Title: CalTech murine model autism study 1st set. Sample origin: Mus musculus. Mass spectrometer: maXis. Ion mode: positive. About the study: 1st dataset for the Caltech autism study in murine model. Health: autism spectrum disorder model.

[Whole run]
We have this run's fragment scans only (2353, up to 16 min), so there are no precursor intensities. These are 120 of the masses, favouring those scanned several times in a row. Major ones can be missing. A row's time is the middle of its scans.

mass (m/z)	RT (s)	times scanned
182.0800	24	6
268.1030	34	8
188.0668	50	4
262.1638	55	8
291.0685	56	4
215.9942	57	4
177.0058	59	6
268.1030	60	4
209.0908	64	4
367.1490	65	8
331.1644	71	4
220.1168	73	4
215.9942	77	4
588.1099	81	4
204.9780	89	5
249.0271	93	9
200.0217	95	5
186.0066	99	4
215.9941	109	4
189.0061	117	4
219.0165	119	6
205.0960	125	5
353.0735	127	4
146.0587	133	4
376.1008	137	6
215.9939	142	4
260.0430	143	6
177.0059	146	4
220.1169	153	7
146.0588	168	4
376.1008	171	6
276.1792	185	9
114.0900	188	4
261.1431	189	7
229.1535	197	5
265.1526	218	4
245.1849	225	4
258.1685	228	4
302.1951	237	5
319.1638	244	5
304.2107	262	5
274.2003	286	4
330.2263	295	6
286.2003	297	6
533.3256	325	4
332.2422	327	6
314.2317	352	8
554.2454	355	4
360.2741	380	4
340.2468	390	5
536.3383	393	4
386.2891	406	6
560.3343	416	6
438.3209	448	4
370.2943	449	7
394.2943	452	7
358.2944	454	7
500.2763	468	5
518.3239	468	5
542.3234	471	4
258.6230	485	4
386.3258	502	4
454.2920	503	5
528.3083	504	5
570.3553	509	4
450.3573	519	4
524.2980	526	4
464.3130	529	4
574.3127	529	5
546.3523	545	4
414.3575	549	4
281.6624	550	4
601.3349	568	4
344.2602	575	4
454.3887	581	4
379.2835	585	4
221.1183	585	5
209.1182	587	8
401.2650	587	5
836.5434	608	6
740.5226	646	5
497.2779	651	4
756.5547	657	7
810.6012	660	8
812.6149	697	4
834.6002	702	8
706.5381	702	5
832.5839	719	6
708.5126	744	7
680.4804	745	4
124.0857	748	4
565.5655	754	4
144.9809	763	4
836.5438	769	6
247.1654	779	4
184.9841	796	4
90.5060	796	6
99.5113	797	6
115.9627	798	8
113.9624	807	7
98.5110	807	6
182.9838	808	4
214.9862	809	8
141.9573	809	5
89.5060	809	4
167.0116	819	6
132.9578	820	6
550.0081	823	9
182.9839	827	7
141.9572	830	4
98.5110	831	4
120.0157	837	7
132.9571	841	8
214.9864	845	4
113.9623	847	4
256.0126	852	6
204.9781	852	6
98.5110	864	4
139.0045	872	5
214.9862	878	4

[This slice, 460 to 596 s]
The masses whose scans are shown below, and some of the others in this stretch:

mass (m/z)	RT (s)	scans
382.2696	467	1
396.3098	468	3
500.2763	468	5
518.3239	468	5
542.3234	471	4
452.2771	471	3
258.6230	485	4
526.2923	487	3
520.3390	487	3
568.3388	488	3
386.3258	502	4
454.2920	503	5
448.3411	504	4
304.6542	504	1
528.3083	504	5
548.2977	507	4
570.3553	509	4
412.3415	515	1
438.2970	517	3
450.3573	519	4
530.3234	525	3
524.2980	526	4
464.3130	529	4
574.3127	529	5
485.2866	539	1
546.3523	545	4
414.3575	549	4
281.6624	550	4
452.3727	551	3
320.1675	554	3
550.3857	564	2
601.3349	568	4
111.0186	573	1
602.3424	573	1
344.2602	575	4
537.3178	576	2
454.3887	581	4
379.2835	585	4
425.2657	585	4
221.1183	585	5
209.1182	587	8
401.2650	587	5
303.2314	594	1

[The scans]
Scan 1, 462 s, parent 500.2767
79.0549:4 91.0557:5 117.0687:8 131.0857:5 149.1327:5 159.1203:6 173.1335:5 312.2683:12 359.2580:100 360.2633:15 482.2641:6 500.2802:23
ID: Fragments are those of a lysophosphatidylethanolamine. Mass fits LPE 20:5, C25H42NO7P, as [M+H]+.
Peaks: m/z 117.0687 C9H9+ | m/z 482.2641 C25H41NO6P+ loss of H2O

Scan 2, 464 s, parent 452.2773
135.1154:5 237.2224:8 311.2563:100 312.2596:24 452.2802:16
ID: LPE 16:1, C21H42NO7P, [M+H]+; lysophosphatidylethanolamine by its class-specific fragments.
Peaks: m/z 135.1154 C10H15+ | m/z 311.2563 C19H35O3+

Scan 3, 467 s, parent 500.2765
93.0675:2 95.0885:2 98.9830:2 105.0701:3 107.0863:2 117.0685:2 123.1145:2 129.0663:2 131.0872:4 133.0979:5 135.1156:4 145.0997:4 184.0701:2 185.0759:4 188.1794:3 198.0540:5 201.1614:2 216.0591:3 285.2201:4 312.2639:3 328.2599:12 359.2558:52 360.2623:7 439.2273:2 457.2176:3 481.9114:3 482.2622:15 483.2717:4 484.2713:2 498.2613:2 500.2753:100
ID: lysophosphatidylethanolamine; LPE 20:5; C25H42NO7P; [M+H]+.
Peaks: m/z 98.9830 H4O4P+ | m/z 117.0685 C9H9+ | m/z 135.1156 C10H15+ | m/z 145.0997 C11H13+ | m/z 198.0540 C12H8NO2+ | m/z 201.1614 C15H21+ | m/z 285.2201 C20H29O+ | m/z 328.2599 C22H34NO+ | m/z 359.2558 C23H35O3+ | m/z 360.2623 C19H39NO3P+ | m/z 482.2622 C25H41NO6P+ loss of H2O | m/z 500.2753 precursor

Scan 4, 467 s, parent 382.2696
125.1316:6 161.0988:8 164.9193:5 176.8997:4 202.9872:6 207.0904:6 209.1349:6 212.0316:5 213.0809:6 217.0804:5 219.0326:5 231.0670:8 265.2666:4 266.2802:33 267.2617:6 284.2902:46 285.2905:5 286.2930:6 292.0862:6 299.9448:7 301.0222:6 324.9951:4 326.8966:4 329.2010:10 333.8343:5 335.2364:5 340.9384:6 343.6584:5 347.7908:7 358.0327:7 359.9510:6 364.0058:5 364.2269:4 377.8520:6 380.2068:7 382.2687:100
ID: Best ion formula, uncertain: C18H41NO5P+.

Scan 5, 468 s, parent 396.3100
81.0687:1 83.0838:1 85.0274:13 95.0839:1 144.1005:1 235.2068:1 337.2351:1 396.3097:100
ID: acylcarnitine; CAR 16:2; C23H41NO4; [M+H]+.
Peaks: m/z 81.0687 C6H9+ | m/z 85.0274 C4H5O2+ | m/z 95.0839 C7H11+ | m/z 144.1005 C7H14NO2+ | m/z 337.2351 C20H33O4+ loss of C3H9N | m/z 396.3097 precursor

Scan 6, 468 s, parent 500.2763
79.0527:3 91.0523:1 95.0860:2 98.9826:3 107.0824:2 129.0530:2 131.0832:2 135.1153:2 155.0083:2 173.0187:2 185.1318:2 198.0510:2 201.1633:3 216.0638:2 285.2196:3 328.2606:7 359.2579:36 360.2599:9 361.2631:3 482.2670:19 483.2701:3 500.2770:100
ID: [M+H]+ of LPE 20:5, C25H42NO7P (rule-based lipid annotation).
Peaks: m/z 79.0527 C6H7+ | m/z 98.9826 H4O4P+ | m/z 129.0530 C6H9O3+ | m/z 135.1153 C10H15+ | m/z 155.0083 C3H8O5P+ | m/z 185.1318 C14H17+ | m/z 198.0510 C5H13NO5P+ | m/z 201.1633 C15H21+ | m/z 216.0638 C12H10NO3+ | m/z 285.2196 C20H29O+ | m/z 328.2606 C22H34NO+ | m/z 500.2770 precursor

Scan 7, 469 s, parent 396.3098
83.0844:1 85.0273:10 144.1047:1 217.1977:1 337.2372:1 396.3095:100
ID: The ion is C23H42NO4+. (p = 0.97). Class: Fatty Acyls.
Peaks: m/z 83.0844 C6H11+ | m/z 85.0273 C4H5O2+ | m/z 396.3095 precursor

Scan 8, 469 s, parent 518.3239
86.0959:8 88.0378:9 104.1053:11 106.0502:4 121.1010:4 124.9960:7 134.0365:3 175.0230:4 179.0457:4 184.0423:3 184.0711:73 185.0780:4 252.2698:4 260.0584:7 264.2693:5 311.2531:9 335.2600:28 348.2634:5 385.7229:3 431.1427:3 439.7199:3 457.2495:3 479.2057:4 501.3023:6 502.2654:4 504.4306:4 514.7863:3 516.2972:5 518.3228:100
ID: lysophosphatidylcholine; LPC 18:3; C26H48NO7P; [M+H]+.
Peaks: m/z 86.0959 C5H12N+ | m/z 88.0378 C3H6NO2+ | m/z 104.1053 C5H14NO+ | m/z 121.1010 C9H13+ | m/z 179.0457 C6H12O4P+ | m/z 184.0711 C5H15NO4P+ | m/z 335.2600 C24H33N+• | m/z 348.2634 C18H39NO3P+ | m/z 518.3228 precursor

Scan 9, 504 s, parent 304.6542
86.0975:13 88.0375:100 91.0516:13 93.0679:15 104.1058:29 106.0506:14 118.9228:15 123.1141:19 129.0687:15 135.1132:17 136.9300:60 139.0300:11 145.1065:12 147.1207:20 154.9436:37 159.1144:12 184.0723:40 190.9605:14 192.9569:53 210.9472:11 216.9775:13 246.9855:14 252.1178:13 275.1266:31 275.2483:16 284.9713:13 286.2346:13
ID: Fragments with one fitting formula: 104.1058 C5H14NO+. Commonly read as 104.1058 (choline), though other structures fit.

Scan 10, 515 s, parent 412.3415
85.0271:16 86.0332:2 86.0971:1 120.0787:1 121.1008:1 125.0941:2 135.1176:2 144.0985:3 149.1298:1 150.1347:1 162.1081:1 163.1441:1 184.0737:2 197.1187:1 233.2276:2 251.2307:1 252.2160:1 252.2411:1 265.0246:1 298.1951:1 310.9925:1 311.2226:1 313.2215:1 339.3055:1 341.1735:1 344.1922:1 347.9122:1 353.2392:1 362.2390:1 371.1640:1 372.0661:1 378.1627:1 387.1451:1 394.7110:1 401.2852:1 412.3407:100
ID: Best ion formula, uncertain: C24H46NO4+. This scan alone may not settle the call. (p = 0.88).
Peaks: m/z 85.0271 C4H5O2+ | m/z 121.1008 C9H13+ | m/z 412.3407 precursor

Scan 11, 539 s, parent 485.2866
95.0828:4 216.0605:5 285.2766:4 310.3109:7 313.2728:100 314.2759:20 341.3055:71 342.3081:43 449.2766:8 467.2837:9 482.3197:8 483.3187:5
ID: Likely the lipid LPG 16:0 (C22H45O9P, [M+H]+).

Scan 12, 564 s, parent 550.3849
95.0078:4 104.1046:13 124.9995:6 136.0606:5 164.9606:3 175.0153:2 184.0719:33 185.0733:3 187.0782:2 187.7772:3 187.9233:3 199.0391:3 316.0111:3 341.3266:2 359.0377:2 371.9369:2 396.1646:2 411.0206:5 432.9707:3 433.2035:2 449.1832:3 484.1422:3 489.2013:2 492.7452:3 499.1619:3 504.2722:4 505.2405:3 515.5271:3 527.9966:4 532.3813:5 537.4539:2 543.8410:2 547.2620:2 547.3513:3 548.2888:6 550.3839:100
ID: Likely the lipid LPC 20:1 (C28H56NO7P, [M+H]+).

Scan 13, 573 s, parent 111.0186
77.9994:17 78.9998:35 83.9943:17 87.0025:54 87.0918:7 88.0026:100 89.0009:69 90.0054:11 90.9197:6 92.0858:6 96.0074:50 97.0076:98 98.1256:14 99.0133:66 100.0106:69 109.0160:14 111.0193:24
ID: Fragments with one fitting formula: 96.0074 C4H2NO2+.

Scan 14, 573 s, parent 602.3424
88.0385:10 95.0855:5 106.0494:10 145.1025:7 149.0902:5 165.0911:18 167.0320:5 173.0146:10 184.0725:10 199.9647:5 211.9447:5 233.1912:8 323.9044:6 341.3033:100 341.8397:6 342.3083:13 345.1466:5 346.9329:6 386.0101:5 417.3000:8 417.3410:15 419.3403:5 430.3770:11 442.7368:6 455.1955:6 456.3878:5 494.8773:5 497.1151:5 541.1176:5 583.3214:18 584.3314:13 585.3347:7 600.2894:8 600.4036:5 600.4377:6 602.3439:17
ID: Losses from the precursor: H2O to 584.3314. Fragments with one fitting formula: 106.0494 C3H8NO3+, 95.0855 C7H11+, 88.0385 C3H6NO2+.

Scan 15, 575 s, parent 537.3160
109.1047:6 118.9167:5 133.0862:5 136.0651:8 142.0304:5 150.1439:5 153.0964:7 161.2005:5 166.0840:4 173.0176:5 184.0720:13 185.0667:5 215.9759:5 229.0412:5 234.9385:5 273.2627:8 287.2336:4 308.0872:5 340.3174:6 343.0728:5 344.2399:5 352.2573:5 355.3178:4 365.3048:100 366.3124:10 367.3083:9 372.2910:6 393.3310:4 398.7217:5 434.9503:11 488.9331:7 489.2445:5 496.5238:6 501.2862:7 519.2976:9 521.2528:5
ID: Best ion formula, uncertain: C26H50O9P+. This scan alone may not settle the call.

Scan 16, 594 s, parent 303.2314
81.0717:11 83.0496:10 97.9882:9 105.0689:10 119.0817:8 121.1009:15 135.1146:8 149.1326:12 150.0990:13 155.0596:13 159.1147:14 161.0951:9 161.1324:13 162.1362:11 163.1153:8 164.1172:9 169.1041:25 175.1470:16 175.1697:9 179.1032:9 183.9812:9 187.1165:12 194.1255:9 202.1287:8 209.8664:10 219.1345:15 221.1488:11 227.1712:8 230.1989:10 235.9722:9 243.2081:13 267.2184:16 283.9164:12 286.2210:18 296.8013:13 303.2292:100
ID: The ion is C20H31O2+.

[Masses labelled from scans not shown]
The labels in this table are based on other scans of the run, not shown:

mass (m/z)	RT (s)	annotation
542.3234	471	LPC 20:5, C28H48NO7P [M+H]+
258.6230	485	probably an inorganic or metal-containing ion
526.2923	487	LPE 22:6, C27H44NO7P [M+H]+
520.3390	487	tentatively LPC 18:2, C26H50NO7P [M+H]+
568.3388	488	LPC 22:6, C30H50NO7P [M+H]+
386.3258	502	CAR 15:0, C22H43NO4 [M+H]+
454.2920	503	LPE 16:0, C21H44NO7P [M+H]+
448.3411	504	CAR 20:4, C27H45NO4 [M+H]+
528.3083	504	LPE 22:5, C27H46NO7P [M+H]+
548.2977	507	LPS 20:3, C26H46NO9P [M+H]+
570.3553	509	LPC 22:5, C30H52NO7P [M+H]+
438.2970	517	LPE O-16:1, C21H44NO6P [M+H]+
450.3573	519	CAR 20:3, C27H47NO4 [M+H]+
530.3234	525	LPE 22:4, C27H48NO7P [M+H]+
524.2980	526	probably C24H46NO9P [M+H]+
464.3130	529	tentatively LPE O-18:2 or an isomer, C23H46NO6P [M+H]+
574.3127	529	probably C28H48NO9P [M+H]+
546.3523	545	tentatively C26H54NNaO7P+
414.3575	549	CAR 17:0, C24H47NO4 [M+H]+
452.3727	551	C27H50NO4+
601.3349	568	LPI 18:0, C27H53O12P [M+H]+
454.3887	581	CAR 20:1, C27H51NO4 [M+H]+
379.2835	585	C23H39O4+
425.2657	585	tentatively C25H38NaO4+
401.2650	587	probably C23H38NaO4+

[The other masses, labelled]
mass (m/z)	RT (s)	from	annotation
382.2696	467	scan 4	tentatively C18H41NO5P+
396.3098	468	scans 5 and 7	CAR 16:2, C23H41NO4 [M+H]+
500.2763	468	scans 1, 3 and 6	LPE 20:5, C25H42NO7P [M+H]+
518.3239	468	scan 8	LPC 18:3, C26H48NO7P [M+H]+
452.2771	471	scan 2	LPE 16:1, C21H42NO7P [M+H]+
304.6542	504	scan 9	no label
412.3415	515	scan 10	tentatively C24H46NO4+
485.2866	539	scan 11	likely LPG 16:0, C22H45O9P [M+H]+
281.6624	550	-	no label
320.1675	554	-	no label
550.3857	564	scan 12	likely LPC 20:1, C28H56NO7P [M+H]+
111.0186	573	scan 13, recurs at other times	no label (perhaps background, or a peak's tail)
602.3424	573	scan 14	no label
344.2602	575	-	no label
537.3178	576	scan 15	tentatively C26H50O9P+
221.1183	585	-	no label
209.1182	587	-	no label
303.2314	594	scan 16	probably C20H31O2+